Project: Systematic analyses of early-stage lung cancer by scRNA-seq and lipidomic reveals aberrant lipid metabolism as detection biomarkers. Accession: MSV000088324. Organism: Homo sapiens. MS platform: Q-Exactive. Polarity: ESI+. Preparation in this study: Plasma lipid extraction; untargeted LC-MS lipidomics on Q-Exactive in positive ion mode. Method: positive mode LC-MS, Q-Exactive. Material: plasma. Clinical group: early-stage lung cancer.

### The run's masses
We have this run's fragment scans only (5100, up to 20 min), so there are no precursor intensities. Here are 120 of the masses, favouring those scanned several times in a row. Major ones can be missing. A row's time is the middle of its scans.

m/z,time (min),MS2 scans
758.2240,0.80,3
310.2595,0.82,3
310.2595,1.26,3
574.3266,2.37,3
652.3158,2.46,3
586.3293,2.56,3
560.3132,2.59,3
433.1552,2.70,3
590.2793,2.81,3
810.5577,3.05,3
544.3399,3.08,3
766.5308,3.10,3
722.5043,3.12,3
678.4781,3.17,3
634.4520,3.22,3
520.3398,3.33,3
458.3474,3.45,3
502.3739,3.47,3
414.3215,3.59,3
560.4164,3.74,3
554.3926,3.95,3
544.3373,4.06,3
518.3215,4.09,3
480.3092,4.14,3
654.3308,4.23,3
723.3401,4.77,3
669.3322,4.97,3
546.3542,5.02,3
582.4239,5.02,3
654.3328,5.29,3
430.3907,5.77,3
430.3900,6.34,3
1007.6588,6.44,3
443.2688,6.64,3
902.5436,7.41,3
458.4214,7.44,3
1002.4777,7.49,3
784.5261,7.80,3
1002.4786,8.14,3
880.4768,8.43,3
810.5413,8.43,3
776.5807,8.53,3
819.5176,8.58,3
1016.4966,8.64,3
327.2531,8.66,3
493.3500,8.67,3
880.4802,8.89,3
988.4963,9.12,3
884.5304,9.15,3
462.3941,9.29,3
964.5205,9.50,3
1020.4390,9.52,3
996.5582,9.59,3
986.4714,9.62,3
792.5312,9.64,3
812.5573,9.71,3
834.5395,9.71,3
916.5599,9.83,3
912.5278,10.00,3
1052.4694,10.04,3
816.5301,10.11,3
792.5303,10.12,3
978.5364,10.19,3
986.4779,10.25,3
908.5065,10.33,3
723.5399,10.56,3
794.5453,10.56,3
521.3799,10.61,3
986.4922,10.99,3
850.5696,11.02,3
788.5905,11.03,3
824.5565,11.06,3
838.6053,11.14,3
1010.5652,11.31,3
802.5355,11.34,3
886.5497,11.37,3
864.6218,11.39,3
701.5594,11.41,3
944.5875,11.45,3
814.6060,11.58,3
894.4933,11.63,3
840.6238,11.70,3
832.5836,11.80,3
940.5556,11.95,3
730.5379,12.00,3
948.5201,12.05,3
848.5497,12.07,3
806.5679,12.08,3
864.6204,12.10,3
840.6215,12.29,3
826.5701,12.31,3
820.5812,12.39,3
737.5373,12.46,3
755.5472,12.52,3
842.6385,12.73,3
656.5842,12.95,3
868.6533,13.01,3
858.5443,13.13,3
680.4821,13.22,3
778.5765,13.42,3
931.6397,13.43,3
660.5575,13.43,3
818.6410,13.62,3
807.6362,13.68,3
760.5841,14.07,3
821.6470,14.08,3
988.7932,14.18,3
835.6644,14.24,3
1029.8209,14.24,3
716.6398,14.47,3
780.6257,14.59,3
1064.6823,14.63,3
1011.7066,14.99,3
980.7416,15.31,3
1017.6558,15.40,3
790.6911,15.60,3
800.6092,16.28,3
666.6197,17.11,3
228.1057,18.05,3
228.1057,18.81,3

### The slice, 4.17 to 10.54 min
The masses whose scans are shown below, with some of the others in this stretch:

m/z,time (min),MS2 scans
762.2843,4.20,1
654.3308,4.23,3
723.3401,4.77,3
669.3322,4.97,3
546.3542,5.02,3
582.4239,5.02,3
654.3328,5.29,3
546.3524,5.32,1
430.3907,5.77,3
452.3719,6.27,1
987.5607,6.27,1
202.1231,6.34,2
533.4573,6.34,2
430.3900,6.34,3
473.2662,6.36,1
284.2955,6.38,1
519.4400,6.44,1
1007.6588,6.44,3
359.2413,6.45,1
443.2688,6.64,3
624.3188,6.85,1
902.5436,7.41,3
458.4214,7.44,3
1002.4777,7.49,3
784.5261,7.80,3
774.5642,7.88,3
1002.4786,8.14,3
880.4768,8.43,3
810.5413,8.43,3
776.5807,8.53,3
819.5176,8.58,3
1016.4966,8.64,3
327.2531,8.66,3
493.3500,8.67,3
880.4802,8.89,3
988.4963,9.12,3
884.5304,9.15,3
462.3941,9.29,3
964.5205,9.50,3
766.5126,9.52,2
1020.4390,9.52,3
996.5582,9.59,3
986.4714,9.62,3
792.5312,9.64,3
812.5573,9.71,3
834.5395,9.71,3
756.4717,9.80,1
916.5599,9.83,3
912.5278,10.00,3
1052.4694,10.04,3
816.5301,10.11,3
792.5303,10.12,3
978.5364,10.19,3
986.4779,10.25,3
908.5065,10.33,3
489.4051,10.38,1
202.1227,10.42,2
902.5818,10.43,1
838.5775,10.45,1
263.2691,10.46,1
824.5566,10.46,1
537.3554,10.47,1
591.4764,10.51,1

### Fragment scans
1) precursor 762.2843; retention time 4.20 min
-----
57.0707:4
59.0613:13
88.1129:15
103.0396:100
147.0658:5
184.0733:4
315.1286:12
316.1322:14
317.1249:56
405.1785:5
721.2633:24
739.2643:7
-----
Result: By mass alone: 103.0396 C4H7O3+, 88.1129 C5H14N+, 59.0613 C2H7N2+.

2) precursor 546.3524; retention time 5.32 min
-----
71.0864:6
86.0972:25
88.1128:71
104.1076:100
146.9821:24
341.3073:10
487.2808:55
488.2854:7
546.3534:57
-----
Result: Level 3: C26H54NO7P | [M+Na]+ | LPC 18:0 or isomer. (lysophosphatidylcholine)

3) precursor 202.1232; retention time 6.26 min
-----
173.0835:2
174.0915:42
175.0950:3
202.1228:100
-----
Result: Tentatively 6-ethoxy-2,4-dimethylquinoline, CCOc1ccc2nc(C)cc(C)c2c1 (C13H15NO, [M+H]+). Confidence 0.66.
Structure candidates for C13H15NO [M+H]+, most likely first:
- 6-ethoxy-2,4-dimethylquinoline, CCOc1ccc2nc(C)cc(C)c2c1, p=0.66
- something else, p=0.34

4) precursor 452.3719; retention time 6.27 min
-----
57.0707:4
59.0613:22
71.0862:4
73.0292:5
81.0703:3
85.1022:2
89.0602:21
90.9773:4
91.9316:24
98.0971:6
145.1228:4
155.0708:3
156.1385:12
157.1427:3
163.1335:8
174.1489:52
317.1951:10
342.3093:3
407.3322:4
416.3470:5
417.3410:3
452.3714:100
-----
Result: Likely formula C25H51NO4 ([M+Na]+, ion C25H51NNaO4+). Confidence 0.86. Class: Fatty Acyls. This ion alone may not settle the call.

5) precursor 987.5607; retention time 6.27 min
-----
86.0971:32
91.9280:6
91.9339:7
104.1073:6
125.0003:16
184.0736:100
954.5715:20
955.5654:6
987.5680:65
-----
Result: By mass alone: 104.1073 C5H14NO+, 86.0971 C5H12N+.

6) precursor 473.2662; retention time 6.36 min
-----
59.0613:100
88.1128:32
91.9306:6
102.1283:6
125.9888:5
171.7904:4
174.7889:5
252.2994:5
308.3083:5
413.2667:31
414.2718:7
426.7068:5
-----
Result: By mass alone: 102.1283 C6H16N+, 88.1128 C5H14N+, 59.0613 C2H7N2+.

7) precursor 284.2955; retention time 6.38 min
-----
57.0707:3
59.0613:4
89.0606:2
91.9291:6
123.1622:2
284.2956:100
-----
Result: Ion formula probably C18H38NO+.

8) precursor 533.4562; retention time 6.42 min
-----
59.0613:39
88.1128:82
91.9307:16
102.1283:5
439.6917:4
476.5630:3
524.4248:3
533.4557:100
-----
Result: Composition C32H62NaO4+; not identified further. This ion alone may not settle the call. Some main peaks are unassigned, so the spectrum may be mixed.

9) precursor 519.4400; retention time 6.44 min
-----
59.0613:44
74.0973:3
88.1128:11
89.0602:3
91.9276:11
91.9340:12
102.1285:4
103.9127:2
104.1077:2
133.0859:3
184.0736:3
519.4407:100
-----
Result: Ion formula probably C31H60NaO4+. This ion alone may not settle the call.

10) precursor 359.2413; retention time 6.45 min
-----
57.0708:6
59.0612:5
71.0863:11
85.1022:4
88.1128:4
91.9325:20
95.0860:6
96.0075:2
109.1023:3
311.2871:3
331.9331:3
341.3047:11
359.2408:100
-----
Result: Composition C17H36NaO6+; not identified further. This ion alone may not settle the call.

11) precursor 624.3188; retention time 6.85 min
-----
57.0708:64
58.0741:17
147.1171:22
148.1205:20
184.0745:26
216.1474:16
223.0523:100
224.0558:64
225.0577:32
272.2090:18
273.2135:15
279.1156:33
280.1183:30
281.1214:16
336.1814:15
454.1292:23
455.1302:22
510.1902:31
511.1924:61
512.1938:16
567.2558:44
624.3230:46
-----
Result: By mass alone: 147.1171 C11H15+, 57.0708 C4H9+.

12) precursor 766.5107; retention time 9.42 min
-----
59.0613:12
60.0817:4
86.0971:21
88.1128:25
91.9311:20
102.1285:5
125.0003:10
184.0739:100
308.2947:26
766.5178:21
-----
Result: By mass alone: 102.1285 C6H16N+, 88.1128 C5H14N+, 86.0971 C5H12N+, 59.0613 C2H7N2+.

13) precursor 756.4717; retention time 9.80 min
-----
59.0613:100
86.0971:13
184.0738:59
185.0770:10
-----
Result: By mass alone: 86.0971 C5H12N+, 59.0613 C2H7N2+.

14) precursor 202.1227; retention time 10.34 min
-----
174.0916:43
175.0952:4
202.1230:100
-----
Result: Tentatively 6-ethoxy-2,4-dimethylquinoline, CCOc1ccc2nc(C)cc(C)c2c1 (C13H15NO, [M+H]+). Confidence 0.67. Class: Quinolines and derivatives.
Structure candidates for C13H15NO [M+H]+, most likely first:
- 6-ethoxy-2,4-dimethylquinoline, CCOc1ccc2nc(C)cc(C)c2c1, p=0.67
- something else, p=0.33

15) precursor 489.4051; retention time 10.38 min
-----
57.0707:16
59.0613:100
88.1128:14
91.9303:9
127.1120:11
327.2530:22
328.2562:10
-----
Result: By mass alone: 88.1128 C5H14N+, 59.0613 C2H7N2+, 57.0707 C4H9+.

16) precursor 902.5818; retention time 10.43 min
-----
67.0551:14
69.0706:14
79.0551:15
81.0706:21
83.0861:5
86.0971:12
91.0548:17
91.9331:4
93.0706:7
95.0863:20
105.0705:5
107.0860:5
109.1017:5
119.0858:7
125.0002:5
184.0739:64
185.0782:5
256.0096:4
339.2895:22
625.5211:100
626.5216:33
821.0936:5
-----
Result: Ion formula probably C47H85NO13P+. This scan alone may not settle the call. Confidence 0.55.

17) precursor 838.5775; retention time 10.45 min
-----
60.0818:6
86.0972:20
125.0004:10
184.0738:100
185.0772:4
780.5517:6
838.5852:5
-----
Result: By mass alone: 86.0972 C5H12N+, 60.0818 C3H10N+.

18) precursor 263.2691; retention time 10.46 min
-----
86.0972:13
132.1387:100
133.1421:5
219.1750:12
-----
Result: Ion formula probably C14H35N2O2+. Confidence 0.78.

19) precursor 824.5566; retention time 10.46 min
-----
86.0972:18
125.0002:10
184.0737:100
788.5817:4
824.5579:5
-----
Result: Likely the lipid PC 36:2 (C44H84NO8P, [M+K]+). This ion alone may not settle the call. Confidence 0.74.

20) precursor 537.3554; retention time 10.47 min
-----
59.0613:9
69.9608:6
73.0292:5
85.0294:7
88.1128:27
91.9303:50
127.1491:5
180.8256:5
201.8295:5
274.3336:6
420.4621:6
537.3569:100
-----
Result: Ion formula probably C29H54KO6+. This ion alone may not settle the call.

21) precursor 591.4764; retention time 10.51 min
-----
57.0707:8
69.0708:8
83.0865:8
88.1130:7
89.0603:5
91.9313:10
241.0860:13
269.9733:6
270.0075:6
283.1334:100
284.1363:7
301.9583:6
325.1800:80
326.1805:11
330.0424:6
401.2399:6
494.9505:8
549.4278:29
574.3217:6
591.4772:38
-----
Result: Tentative formulas, best first: C33H68O6P+, score 0.43. By mass alone: 89.0603 C4H9O2+, 88.1130 C5H14N+, 83.0865 C6H11+, 69.0708 C5H9+, 57.0707 C4H9+.

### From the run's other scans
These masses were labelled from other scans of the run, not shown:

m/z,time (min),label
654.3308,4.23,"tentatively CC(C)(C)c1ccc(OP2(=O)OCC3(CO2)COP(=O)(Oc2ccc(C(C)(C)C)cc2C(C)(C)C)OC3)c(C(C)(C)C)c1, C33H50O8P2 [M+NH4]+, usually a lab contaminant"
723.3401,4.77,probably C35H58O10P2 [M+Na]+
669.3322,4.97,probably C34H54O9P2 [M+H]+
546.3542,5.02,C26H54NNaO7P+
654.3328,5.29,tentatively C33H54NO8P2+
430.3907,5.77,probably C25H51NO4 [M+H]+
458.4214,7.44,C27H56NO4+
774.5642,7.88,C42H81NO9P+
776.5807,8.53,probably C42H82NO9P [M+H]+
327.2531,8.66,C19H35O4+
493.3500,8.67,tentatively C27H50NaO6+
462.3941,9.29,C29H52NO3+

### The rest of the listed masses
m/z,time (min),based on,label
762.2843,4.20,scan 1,unassigned
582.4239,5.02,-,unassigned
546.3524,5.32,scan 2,"tentatively LPC 18:0 or an isomer, C26H54NO7P [M+Na]+"
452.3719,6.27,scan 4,probably C25H51NO4 [M+Na]+
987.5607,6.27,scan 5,unassigned
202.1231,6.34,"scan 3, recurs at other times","tentatively 6-ethoxy-2,4-dimethylquinoline, C13H15NO [M+H]+ (perhaps background, or a peak's tail)"
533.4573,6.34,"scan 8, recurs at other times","probably C32H62NaO4+ (the spectrum may be mixed) (perhaps background, or a peak's tail)"
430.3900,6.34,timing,probably [M+H]+ of the molecule that gives 452.3719 (C25H51NO4)
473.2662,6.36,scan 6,unassigned
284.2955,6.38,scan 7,tentatively C18H38NO+
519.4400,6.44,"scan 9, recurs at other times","tentatively C31H60NaO4+ (perhaps background, or a peak's tail)"
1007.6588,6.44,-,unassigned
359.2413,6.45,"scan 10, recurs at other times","probably C17H36NaO6+ (perhaps background, or a peak's tail)"
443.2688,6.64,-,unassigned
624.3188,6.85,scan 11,unassigned
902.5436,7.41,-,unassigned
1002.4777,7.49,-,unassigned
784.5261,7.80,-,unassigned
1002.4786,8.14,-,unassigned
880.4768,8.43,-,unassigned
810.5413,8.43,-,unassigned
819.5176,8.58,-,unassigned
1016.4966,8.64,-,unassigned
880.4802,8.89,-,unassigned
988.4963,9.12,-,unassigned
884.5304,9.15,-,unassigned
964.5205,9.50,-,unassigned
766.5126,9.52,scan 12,unassigned
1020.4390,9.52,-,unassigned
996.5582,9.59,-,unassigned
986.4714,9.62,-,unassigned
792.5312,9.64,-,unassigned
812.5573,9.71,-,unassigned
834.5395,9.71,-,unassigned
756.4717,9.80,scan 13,unassigned
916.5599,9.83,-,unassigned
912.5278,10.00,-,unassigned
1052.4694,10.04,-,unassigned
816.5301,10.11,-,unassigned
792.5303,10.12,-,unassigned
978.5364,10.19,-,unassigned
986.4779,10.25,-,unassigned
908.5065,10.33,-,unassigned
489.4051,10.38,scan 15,unassigned
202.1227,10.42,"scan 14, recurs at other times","tentatively 6-ethoxy-2,4-dimethylquinoline, C13H15NO [M+H]+ (perhaps background, or a peak's tail)"
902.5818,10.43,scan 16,tentatively C47H85NO13P+
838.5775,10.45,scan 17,unassigned
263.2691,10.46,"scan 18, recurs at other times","tentatively C14H35N2O2+ (perhaps background, or a peak's tail)"
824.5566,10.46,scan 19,"likely PC 36:2, C44H84NO8P [M+K]+"
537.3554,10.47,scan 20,tentatively C29H54KO6+
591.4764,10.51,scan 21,unassigned

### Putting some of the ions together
- At 6.27 min, 2 masses probably come from one molecule, C25H51NO4: 452.3719 [M+Na]+ and 430.3900 [M+H]+.